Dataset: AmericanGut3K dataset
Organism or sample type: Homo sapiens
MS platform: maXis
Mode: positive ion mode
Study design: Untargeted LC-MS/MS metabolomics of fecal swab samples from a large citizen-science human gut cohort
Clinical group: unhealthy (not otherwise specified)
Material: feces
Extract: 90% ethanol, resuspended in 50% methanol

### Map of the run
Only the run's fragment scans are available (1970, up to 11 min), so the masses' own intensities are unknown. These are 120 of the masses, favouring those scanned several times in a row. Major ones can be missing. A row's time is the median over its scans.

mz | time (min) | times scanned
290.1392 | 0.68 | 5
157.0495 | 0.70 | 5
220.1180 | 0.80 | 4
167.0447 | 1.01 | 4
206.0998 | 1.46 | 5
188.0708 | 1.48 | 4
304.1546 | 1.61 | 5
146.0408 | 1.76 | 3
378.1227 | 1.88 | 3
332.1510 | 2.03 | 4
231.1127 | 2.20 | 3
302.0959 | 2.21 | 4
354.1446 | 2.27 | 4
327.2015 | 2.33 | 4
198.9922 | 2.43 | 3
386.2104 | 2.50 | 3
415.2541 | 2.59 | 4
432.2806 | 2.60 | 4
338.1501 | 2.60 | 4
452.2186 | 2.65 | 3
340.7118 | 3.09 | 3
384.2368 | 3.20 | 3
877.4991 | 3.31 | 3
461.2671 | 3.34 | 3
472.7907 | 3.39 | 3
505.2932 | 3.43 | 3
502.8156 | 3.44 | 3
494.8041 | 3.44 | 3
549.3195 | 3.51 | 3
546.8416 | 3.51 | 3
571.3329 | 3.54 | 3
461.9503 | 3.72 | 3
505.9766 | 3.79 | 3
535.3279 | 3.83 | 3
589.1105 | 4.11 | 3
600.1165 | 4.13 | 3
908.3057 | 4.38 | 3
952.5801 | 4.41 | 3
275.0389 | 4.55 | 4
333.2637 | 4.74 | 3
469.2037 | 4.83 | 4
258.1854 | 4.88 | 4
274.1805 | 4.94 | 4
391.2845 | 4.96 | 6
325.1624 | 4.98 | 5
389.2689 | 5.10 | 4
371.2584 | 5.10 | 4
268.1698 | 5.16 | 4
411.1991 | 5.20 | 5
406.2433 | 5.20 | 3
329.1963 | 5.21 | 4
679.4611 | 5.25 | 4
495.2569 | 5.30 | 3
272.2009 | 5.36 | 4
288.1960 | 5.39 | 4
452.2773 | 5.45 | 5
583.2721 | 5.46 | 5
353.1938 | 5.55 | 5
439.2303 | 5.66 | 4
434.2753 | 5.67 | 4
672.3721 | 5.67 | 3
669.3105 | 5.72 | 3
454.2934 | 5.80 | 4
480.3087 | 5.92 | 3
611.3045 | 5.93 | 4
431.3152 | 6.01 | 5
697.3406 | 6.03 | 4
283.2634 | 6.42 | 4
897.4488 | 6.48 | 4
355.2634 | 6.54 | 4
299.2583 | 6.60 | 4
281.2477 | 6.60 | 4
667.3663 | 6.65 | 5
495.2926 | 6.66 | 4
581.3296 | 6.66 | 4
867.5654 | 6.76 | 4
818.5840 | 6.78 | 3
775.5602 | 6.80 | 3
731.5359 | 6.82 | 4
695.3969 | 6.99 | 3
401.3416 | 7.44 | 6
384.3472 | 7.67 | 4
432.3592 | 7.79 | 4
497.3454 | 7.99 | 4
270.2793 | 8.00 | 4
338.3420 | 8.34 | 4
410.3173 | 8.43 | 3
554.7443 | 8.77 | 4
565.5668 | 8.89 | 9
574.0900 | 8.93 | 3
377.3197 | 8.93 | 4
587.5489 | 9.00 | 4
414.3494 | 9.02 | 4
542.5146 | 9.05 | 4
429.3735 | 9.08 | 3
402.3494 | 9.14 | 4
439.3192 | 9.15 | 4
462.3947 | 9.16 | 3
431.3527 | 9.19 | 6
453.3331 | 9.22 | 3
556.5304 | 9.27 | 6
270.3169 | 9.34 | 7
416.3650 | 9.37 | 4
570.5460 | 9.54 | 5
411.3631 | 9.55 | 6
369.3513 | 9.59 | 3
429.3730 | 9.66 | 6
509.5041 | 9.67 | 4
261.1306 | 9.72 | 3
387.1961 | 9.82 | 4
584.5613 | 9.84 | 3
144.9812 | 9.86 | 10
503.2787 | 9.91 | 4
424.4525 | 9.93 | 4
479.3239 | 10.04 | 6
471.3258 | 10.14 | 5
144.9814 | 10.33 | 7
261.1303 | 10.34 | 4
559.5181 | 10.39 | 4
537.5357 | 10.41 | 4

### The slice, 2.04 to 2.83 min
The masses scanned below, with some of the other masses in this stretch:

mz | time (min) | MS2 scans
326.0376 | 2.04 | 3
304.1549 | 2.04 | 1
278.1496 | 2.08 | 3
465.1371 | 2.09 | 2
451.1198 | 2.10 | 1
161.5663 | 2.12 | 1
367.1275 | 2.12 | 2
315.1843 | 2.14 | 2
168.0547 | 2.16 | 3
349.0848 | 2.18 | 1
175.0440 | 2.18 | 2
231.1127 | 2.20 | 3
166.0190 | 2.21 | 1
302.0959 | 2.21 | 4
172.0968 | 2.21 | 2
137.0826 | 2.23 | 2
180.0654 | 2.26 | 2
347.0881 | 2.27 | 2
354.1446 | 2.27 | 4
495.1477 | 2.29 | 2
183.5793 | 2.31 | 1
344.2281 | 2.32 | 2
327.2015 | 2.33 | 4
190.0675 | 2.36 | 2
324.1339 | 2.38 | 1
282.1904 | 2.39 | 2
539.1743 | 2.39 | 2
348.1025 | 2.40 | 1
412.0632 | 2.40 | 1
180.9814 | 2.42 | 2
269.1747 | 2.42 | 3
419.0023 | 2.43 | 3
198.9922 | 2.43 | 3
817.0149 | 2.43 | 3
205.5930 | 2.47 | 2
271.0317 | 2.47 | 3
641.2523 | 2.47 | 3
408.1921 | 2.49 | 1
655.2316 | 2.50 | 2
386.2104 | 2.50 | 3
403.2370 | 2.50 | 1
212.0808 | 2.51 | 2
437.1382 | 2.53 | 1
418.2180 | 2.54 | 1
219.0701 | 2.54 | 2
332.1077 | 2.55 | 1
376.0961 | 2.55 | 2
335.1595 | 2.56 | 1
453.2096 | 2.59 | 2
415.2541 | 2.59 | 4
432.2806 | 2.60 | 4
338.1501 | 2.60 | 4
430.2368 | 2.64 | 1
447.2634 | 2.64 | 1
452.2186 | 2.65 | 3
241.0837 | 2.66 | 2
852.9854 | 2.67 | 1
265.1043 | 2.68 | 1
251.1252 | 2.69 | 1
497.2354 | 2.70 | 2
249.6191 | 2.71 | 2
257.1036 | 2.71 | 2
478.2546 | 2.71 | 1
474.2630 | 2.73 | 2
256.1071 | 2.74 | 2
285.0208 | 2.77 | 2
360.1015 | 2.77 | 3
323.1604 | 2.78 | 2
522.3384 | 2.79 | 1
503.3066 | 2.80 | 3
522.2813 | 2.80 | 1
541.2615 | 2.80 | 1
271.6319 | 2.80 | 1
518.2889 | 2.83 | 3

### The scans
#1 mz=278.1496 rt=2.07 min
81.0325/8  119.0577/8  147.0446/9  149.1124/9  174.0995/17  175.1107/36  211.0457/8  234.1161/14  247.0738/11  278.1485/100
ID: Unassigned.

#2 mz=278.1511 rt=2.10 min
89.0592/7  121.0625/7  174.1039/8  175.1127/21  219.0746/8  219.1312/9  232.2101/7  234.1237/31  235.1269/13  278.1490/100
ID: Small ions: 89.0592 C4H9O2+.

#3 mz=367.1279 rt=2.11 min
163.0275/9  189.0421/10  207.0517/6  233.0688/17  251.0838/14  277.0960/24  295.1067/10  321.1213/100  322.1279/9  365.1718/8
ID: C20H19N2O5+; most likely C20H18N2O5 as [M+H]+. No structure assigned. A better scan would help confirm this.
Peak formulas, by exact mass: 189.0421: C10H7NO3+•; 277.0960: C17H13N2O2+ (loss of C3H6O3); 295.1067: C17H15N2O3+ (loss of C3H4O2); 321.1213: C19H17N2O3+ (loss of CH2O2)

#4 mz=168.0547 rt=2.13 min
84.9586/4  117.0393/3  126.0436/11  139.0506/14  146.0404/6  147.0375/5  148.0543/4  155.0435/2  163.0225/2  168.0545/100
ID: Precursor loses C2H2O to 126.0436.

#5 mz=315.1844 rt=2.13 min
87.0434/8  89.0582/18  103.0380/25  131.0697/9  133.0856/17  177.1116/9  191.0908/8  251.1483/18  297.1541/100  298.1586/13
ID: Likely magnesium adduct ion: MgC15H31O3S+.

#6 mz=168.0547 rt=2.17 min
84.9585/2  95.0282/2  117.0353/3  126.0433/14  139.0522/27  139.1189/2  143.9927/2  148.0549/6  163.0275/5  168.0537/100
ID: Precursor loses C2H2O to 126.0433.

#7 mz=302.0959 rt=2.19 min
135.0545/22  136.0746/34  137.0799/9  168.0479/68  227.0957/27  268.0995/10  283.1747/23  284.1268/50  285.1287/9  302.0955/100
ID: C15H16N3O2S+; most likely C15H15N3O2S as [M+H]+. No structure assigned.

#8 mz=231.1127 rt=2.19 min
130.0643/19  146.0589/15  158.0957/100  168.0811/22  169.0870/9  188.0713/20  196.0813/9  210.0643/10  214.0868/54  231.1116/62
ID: Likely Tetrahydroharman-3-carboxylic acid, CC1NC(C(=O)O)Cc2c1[nH]c1ccccc21 (C13H14N2O2, [M+H]+). Likely class: Harmala alkaloids. A better scan would help confirm this.
Ranked candidates for C13H14N2O2 [M+H]+: 0.80 Tetrahydroharman-3-carboxylic acid, CC1NC(C(=O)O)Cc2c1[nH]c1ccccc21; 0.20 none of these
Peak formulas, by exact mass: 130.0643: C9H8N+ indolylmethyl (quinolinium); 146.0589: C9H8NO+ (loss of C4H7NO); 158.0957: C11H12N+ (loss of C2H3NO2); 168.0811: C12H10N+ (loss of CH5NO2); 231.1116: precursor

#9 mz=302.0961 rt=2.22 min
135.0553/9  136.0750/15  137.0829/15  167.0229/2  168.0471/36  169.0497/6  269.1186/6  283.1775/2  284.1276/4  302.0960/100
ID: C15H16N3O2S+; most likely C15H15N3O2S as [M+H]+. No structure assigned. A better scan would help confirm this.
Ranked candidates for C15H15N3O2S [M+H]+: 0.14 Cc1c[nH]c(CSc2nc3ccc(O)cc3[nH]2)c(C)c1=O; 0.03 COc1ccnc(CSc2nc3c(O)cccc3[nH]2)c1C (in silico); 0.03 COc1ccnc(CSc2nc3ccc(O)cc3[nH]2)c1C (in silico); 0.80 none of these
Peak formulas, by exact mass: 135.0553: C7H7N2O+ (loss of C8H9NOS); 136.0750: C8H10NO+ (loss of C7H6N2OS); 137.0829: C8H11NO+•; 168.0471: C8H10NOS+ (loss of C7H6N2O); 302.0960: precursor

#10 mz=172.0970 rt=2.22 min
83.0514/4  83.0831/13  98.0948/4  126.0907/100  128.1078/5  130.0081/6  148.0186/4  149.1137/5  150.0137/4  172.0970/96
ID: C8H14NO3+; most likely C8H13NO3 as [M+H]+. No structure assigned. Likely class: Carboxylic acids and derivatives. A better scan would help confirm this.
Peak formulas, by exact mass: 126.0907: C7H12NO+ (loss of CH2O2); 172.0970: precursor

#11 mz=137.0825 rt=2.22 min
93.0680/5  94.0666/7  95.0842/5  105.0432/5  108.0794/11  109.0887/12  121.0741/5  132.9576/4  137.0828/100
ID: Ion formula probably C6H9N4+. Possibly formed in the source.

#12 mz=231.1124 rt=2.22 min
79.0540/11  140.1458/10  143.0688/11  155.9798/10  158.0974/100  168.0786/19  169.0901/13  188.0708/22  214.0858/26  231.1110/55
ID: Ion formula C13H15N2O2+; adduct and structure open.

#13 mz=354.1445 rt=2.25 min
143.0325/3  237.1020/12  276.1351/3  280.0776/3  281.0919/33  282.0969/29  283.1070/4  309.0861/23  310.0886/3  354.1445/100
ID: C19H20N3O4+; most likely C19H19N3O4 as [M+H]+. No structure assigned.
Ranked candidates for C19H19N3O4 [M+H]+: 0.05 CN(C)C(=O)Cc1c(-c2ccc(C(=O)O)cc2)nc2ccc(CO)cn12 (in silico); 0.05 Cc1ccc(-c2nc3ccc(C(=O)O)cn3c2CC(=O)N(C)C)cc1O (in silico); 0.03 CN(C)C(=O)Cc1c(-c2ccc(CO)cc2)nc2ccc(C(=O)O)cn12 (in silico); 0.87 none of these
Peak formulas, by exact mass: 143.0325: C6H7O4+; 237.1020: C15H13N2O+ (loss of C4H7NO3); 281.0919: C16H13N2O3+ (loss of C3H7NO); 283.1070: C16H15N2O3+ (loss of C3H5NO); 309.0861: C17H13N2O4+ (loss of C2H7N); 354.1445: precursor

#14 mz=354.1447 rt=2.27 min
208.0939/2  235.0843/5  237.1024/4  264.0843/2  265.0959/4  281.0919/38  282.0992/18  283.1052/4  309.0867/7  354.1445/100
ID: C19H20N3O4+; most likely C19H19N3O4 as [M+H]+. No structure assigned. Likely class: Azoles.
Ranked candidates for C19H19N3O4 [M+H]+: 0.05 Cc1ccc(-c2nc3ccc(C(=O)O)cn3c2CC(=O)N(C)C)cc1O (in silico); 0.04 Cc1ccc(-c2nc3ccc(C(=O)O)cn3c2CC(=O)N(C)C)c(O)c1 (in silico); 0.03 CN(C)C(=O)Cc1c(-c2ccc(C(=O)O)cc2)nc2ccc(CO)cn12 (in silico); 0.03 CN(C)C(=O)Cc1c(-c2ccc(CO)cc2)nc2ccc(C(=O)O)cn12 (in silico); 0.85 none of these
Peak formulas, by exact mass: 265.0959: C16H13N2O2+ (loss of C3H7NO2); 281.0919: C16H13N2O3+ (loss of C3H7NO); 282.0992: C16H14N2O3+•; 309.0867: C17H13N2O4+ (loss of C2H7N); 354.1445: precursor

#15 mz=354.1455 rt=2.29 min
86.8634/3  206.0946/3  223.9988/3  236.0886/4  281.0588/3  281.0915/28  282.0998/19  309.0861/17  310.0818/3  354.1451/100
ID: C19H20N3O4+; most likely C19H19N3O4 as [M+H]+. No structure assigned. Likely class: Azoles.
Ranked candidates for C19H19N3O4 [M+H]+: 0.05 CN(C)C(=O)Cc1c(-c2ccc(C(=O)O)cc2)nc2ccc(CO)cn12 (in silico); 0.05 Cc1ccc(-c2nc3ccc(C(=O)O)cn3c2CC(=O)N(C)C)cc1O (in silico); 0.90 none of these
Peak formulas, by exact mass: 281.0915: C16H13N2O3+ (loss of C3H7NO); 282.0998: C16H14N2O3+•; 309.0861: C17H13N2O4+ (loss of C2H7N); 310.0818: C16H12N3O4+ (loss of C3H8); 354.1451: precursor

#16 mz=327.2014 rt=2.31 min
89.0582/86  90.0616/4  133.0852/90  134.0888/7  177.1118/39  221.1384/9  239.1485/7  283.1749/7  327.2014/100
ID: C14H30O8, seen as [M+H]+; assigned to heptaethylene glycol, OCCOCCOCCOCCOCCOCCOCCO. Likely class: Organooxygen compounds.
Ranked candidates for C14H30O8 [M+H]+: 0.96 heptaethylene glycol, OCCOCCOCCOCCOCCOCCOCCO; 0.04 none of these
Peak formulas, by exact mass: 221.1384: C10H21O5+ (*CCOCCOCCOCCOCCO); 239.1485: C10H23O6+ (*OCCOCCOCCOCCOCCO); 283.1749: C12H27O7+ (loss of C2H4O); 327.2014: precursor

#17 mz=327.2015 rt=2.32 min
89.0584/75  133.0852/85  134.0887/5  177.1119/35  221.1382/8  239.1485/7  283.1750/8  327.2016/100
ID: C14H30O8, seen as [M+H]+; assigned to heptaethylene glycol, OCCOCCOCCOCCOCCOCCOCCO. Likely class: Organooxygen compounds.
Ranked candidates for C14H30O8 [M+H]+: 0.96 heptaethylene glycol, OCCOCCOCCOCCOCCOCCOCCO; 0.04 none of these
Peak formulas, by exact mass: 89.0584: C4H9O2+ (*CCOCCO); 221.1382: C10H21O5+ (*CCOCCOCCOCCOCCO); 239.1485: C10H23O6+ (*OCCOCCOCCOCCOCCO); 283.1750: C12H27O7+ (loss of C2H4O); 327.2016: precursor

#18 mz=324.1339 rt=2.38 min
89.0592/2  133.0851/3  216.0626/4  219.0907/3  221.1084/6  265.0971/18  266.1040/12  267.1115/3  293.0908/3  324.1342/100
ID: C18H18N3O3+; most likely C18H17N3O3 as [M+H]+. No structure assigned.
Ranked candidates for C18H17N3O3 [M+H]+: 0.11 CNC(=O)Cc1c(-c2ccc(C(=O)O)cc2)nc2ccc(C)cn12 (in silico); 0.10 CNC(=O)Cc1c(-c2ccc(C)cc2)nc2ccc(C(=O)O)cn12 (in silico); 0.79 none of these
Peak formulas, by exact mass: 219.0907: C15H11N2+ (loss of C3H7NO3); 265.0971: C16H13N2O2+ (loss of C2H5NO); 266.1040: C16H14N2O2+•; 267.1115: C16H15N2O2+ (loss of C2H3NO); 293.0908: C17H13N2O3+ (loss of CH5N); 324.1342: precursor

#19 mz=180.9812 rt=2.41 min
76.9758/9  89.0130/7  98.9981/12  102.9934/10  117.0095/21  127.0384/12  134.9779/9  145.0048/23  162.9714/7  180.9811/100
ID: Ion formula C6H7Cl2O2+; adduct and structure open. A better scan would help confirm this.

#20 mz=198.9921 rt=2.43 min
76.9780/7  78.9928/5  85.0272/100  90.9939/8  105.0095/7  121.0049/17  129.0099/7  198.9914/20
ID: Ion formula C6H9Cl2O3+; adduct and structure open. Possibly formed in the source.
Peak formulas, by exact mass: 76.9780: C2H2ClO+ (loss of C4H7ClO2); 85.0272: C4H5O2+ (loss of C2H4Cl2O); 90.9939: C3H4ClO+ (loss of C3H5ClO2); 105.0095: C4H6ClO+ (loss of C2H3ClO2); 121.0049: C4H6ClO2+ (loss of C2H3ClO); 129.0099: C6H6ClO+; 198.9914: precursor

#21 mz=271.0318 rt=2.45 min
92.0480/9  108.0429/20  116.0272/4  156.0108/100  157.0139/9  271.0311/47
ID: [M+H]+ of sulfamethizole (C9H10N4O2S2); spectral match. Cc1nnc(NS(=O)(=O)c2ccc(N)cc2)s1.
Peak formulas, by exact mass: 108.0429: C4H4N4+•; 116.0272: C3H6N3S+ (loss of C6H5NO2S); 156.0108: C6H6NO2S+ (*S(=O)(=O)c1ccc(N)cc1); 271.0311: precursor

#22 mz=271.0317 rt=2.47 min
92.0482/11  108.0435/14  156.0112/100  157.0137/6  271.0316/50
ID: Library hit: sulfamethizole; C9H10N4O2S2; [M+H]+; Cc1nnc(NS(=O)(=O)c2ccc(N)cc2)s1. Belongs to Benzenoids > Benzene and substituted derivatives.
Peak formulas, by exact mass: 92.0482: C6H6N+ (*c1ccc(N)cc1); 108.0435: C6H6NO+ (loss of C3H5N3OS2); 156.0112: C6H6NO2S+ (*S(=O)(=O)c1ccc(N)cc1); 271.0316: precursor

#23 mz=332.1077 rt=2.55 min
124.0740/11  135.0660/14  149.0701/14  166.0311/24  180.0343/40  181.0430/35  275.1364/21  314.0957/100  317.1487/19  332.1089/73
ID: Precursor loses H2O to 314.0957. Small ions: 135.0660 C6H7N4+.

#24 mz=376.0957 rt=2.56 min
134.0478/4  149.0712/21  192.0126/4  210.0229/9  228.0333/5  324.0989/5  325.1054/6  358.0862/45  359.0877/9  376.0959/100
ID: Ion formula probably C17H18N3O5S+.

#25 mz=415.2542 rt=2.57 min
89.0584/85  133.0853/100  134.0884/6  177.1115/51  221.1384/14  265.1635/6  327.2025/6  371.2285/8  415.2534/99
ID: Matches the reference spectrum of Nonaethylene glycol. Formula C18H38O10, ion [M+H]+, structure C(CO)OCCOCCOCCOCCOCCOCCOCCOCCO. Belongs to Organic oxygen compounds / Organooxygen compounds.
Peak formulas, by exact mass: 89.0584: C4H9O2+ (*CCOCCO); 221.1384: C10H21O5+ (*CCOCCOCCOCCOCCO); 265.1635: C12H25O6+ (*CCOCCOCCOCCOCCOCCO); 415.2534: precursor

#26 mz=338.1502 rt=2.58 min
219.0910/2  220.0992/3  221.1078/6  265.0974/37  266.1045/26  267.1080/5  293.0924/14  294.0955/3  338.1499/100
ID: Zolpidem carboxylic acid, C19H19N3O3, [M+H]+, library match (level 2). SMILES Cc1ccc2nc(-c3ccc(C(=O)O)cc3)c(CC(=O)N(C)C)n2c1. (Azoles).
Peak formulas, by exact mass: 219.0910: C15H11N2+ (loss of C4H9NO3); 266.1045: C16H14N2O2+•; 338.1499: precursor

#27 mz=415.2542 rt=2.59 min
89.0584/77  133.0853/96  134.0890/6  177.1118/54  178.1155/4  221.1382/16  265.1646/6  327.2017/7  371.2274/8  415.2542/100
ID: Neutral formula C18H38O10 ([M+H]+); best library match Nonaethylene glycol, SMILES OCCOCCOCCOCCOCCOCCOCCOCCOCCO.
Peak formulas, by exact mass: 221.1382: C10H21O5+ (*CCOCCOCCOCCOCCO); 415.2542: precursor

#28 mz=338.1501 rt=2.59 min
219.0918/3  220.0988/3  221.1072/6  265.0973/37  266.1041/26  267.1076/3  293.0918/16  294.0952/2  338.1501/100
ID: [M+H]+, C19H19N3O3, c12ccc(C)cn1c(CC(=O)N(C)C)c(-c1ccc(C(=O)O)cc1)n2, Zolpidem carboxylic acid [level 2].
Peak formulas, by exact mass: 219.0918: C15H11N2+ (loss of C4H9NO3); 221.1072: C15H13N2+ (loss of C4H7NO3); 266.1041: C16H14N2O2+•; 293.0918: C17H13N2O3+ (loss of C2H7N); 338.1501: precursor

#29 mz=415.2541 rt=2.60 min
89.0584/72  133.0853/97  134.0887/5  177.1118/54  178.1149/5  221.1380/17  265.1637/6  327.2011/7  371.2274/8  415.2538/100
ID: Nonaethylene glycol, C18H38O10, [M+H]+, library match (level 2). SMILES OCCOCCOCCOCCOCCOCCOCCOCCOCCO. Belongs to Organooxygen compounds.
Peak formulas, by exact mass: 89.0584: C4H9O2+ (*CCOCCO); 221.1380: C10H21O5+ (*CCOCCOCCOCCOCCO); 265.1637: C12H25O6+ (*CCOCCOCCOCCOCCOCCO); 327.2011: C14H31O8+ (*OCCOCCOCCOCCOCCOCCOCCO); 415.2538: precursor

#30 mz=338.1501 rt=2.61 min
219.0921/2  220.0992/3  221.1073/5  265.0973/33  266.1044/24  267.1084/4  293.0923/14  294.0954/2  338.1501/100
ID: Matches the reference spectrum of Zolpidem carboxylic acid. Formula C19H19N3O3, ion [M+H]+, structure Cc1ccc2nc(-c3ccc(C(=O)O)cc3)c(CC(=O)N(C)C)n2c1.
Peak formulas, by exact mass: 221.1073: C15H13N2+ (loss of C4H7NO3); 266.1044: C16H14N2O2+•; 338.1501: precursor

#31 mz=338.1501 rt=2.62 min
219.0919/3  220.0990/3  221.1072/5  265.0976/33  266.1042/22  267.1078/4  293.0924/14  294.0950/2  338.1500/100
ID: Level 2: Zolpidem carboxylic acid | C19H19N3O3 | [M+H]+ | c1cc(C)cn2c(CC(=O)N(C)C)c(-c3ccc(C(=O)O)cc3)nc12. (Organoheterocyclic compounds > Azoles).
Peak formulas, by exact mass: 221.1072: C15H13N2+ (loss of C4H7NO3); 266.1042: C16H14N2O2+•; 338.1500: precursor

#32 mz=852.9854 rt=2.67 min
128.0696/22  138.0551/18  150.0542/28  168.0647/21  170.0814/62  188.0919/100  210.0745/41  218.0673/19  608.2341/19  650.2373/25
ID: Small ions: 168.0647 C8H10NO3+.

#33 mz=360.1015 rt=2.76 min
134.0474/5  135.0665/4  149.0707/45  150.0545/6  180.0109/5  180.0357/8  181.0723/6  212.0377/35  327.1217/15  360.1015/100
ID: Omeprazole sulfide 5-carboxylic acid, C17H17N3O4S, [M+H]+, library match (level 2). SMILES COc1ccc2[nH]c(SCc3ncc(C(=O)O)c(OC)c3C)nc2c1.
Peak formulas, by exact mass: 134.0474: C7H6N2O+•; 149.0707: C8H9N2O+ (*c1nc2cc(OC)ccc2[nH]1); 150.0545: C8H8NO2+; 181.0723: C9H11NO3+•; 212.0377: C9H10NO3S+ (*SCc1ncc(C(=O)O)c(OC)c1C); 360.1015: precursor

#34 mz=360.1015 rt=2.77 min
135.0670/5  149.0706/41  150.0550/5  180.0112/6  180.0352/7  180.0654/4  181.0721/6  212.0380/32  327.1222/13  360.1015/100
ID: Neutral formula C17H17N3O4S ([M+H]+); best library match Omeprazole sulfide 5-carboxylic acid, SMILES COc1ccc2[nH]c(SCc3ncc(C(=O)O)c(OC)c3C)nc2c1.
Peak formulas, by exact mass: 135.0670: C8H9NO+•; 149.0706: C8H9N2O+ (*c1nc2cc(OC)ccc2[nH]1); 150.0550: C8H8NO2+; 180.0352: C8H8N2OS+•; 180.0654: C9H10NO3+ (*Cc1ncc(C(=O)O)c(OC)c1C); 181.0721: C9H11NO3+•; 360.1015: precursor

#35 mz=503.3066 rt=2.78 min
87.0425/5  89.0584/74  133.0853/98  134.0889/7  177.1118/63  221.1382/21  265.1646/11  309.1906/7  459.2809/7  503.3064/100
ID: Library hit: undecaethylene glycol; C22H46O12; [M+H]+; OCCOCCOCCOCCOCCOCCOCCOCCOCCOCCOCCO. Class: Organic oxygen compounds > Organooxygen compounds.
Peak formulas, by exact mass: 89.0584: C4H9O2+ (*CCOCCO); 221.1382: C10H21O5+ (*CCOCCOCCOCCOCCO); 265.1646: C12H25O6+ (*CCOCCOCCOCCOCCOCCO); 503.3064: precursor

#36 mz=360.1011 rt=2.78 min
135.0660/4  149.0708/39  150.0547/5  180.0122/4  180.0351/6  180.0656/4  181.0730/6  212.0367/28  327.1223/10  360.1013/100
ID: Omeprazole sulfide 5-carboxylic acid, C17H17N3O4S, [M+H]+, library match (level 2). SMILES COc1ccc2[nH]c(SCc3ncc(C(=O)O)c(OC)c3C)nc2c1.
Peak formulas, by exact mass: 149.0708: C8H9N2O+ (*c1nc2cc(OC)ccc2[nH]1); 150.0547: C8H8NO2+; 180.0351: C8H8N2OS+•; 180.0656: C9H10NO3+ (*Cc1ncc(C(=O)O)c(OC)c1C); 181.0730: C9H11NO3+•; 212.0367: C9H10NO3S+ (*SCc1ncc(C(=O)O)c(OC)c1C); 360.1013: precursor

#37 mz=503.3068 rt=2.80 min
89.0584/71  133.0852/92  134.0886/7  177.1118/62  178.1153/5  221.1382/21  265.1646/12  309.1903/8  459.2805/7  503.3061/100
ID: Neutral formula C22H46O12 ([M+H]+); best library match undecaethylene glycol, SMILES OCCOCCOCCOCCOCCOCCOCCOCCOCCOCCOCCO. (Organooxygen compounds).
Peak formulas, by exact mass: 89.0584: C4H9O2+ (*CCOCCO); 221.1382: C10H21O5+ (*CCOCCOCCOCCOCCO); 503.3061: precursor

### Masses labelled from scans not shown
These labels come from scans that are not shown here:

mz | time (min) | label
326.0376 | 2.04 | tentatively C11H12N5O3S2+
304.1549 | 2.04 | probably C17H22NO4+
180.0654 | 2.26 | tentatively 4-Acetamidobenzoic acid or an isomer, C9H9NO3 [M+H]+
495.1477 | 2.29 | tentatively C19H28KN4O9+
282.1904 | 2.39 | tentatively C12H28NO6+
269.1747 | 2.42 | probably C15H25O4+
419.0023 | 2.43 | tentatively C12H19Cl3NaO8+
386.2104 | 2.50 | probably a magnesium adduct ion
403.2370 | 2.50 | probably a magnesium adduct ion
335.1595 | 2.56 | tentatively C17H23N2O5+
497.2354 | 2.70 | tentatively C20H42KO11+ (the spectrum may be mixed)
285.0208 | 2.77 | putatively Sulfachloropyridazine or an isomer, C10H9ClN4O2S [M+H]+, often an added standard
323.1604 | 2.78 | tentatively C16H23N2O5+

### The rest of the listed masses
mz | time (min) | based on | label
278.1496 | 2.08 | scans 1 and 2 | unlabelled
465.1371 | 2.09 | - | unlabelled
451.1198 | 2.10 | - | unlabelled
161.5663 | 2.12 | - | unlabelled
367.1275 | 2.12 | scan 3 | probably C20H18N2O5 [M+H]+
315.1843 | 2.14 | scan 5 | probably a magnesium adduct ion
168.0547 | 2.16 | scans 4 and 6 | unlabelled
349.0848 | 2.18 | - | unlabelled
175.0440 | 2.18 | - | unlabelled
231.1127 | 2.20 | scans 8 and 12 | likely Tetrahydroharman-3-carboxylic acid, C13H14N2O2 [M+H]+
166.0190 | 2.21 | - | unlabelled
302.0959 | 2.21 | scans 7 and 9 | probably C15H15N3O2S [M+H]+
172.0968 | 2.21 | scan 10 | probably C8H13NO3 [M+H]+
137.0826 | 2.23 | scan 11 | tentatively C6H9N4+
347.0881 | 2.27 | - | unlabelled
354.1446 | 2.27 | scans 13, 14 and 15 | probably C19H19N3O4 [M+H]+
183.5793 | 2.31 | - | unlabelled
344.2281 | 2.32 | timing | probably [M+NH4]+ of the molecule that gives 327.2015 (heptaethylene glycol), usually a lab contaminant
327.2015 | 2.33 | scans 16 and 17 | heptaethylene glycol, C14H30O8 [M+H]+, usually a lab contaminant
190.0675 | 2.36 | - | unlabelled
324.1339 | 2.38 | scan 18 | probably C18H17N3O3 [M+H]+
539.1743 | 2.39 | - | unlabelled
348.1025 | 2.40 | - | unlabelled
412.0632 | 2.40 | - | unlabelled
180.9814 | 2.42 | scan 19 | probably C6H7Cl2O2+
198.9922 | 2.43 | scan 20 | probably C6H9Cl2O3+
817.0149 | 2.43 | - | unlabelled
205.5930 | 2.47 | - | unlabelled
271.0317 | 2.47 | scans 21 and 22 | putatively sulfamethizole, C9H10N4O2S2 [M+H]+, often an added standard
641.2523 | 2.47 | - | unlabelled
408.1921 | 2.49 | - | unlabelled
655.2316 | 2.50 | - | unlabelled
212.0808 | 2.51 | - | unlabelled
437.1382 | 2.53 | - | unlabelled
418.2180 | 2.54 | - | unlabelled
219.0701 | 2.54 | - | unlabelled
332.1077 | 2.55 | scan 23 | unlabelled
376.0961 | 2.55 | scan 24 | tentatively C17H18N3O5S+
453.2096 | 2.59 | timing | probably [M+K]+ of the molecule that gives 415.2541 (putatively Nonaethylene glycol), usually a lab contaminant
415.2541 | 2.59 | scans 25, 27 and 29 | putatively Nonaethylene glycol, C18H38O10 [M+H]+, usually a lab contaminant
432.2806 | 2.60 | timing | probably [M+NH4]+ of the molecule that gives 415.2541 (putatively Nonaethylene glycol), usually a lab contaminant
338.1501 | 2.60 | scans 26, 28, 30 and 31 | putatively Zolpidem carboxylic acid, C19H19N3O3 [M+H]+
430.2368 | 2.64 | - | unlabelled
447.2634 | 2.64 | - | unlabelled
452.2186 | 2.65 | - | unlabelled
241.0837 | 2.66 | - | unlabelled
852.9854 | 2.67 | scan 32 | unlabelled
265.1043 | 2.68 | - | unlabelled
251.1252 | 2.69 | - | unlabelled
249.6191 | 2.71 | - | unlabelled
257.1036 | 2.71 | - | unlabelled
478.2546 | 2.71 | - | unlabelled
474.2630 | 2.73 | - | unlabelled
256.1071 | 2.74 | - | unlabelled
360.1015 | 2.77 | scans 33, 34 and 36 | putatively Omeprazole sulfide 5-carboxylic acid, C17H17N3O4S [M+H]+
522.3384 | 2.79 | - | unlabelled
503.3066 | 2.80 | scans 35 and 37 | putatively undecaethylene glycol, C22H46O12 [M+H]+, usually a lab contaminant
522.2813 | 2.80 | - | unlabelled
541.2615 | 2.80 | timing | probably [M+K]+ of the molecule that gives 503.3066 (putatively undecaethylene glycol), usually a lab contaminant
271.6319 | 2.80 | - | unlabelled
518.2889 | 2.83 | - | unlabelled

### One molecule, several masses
- At 2.33 min, 2 masses probably come from one molecule, heptaethylene glycol (C14H30O8), usually a lab contaminant: 327.2015 [M+H]+ and 344.2281 [M+NH4]+.
- At 2.59 min, 3 masses probably come from one molecule, putatively Nonaethylene glycol (C18H38O10), usually a lab contaminant: 415.2541 [M+H]+, 432.2806 [M+NH4]+ and 453.2096 [M+K]+.
- At 2.80 min, 2 masses probably come from one molecule, putatively undecaethylene glycol (C22H46O12), usually a lab contaminant: 503.3066 [M+H]+ and 541.2615 [M+K]+.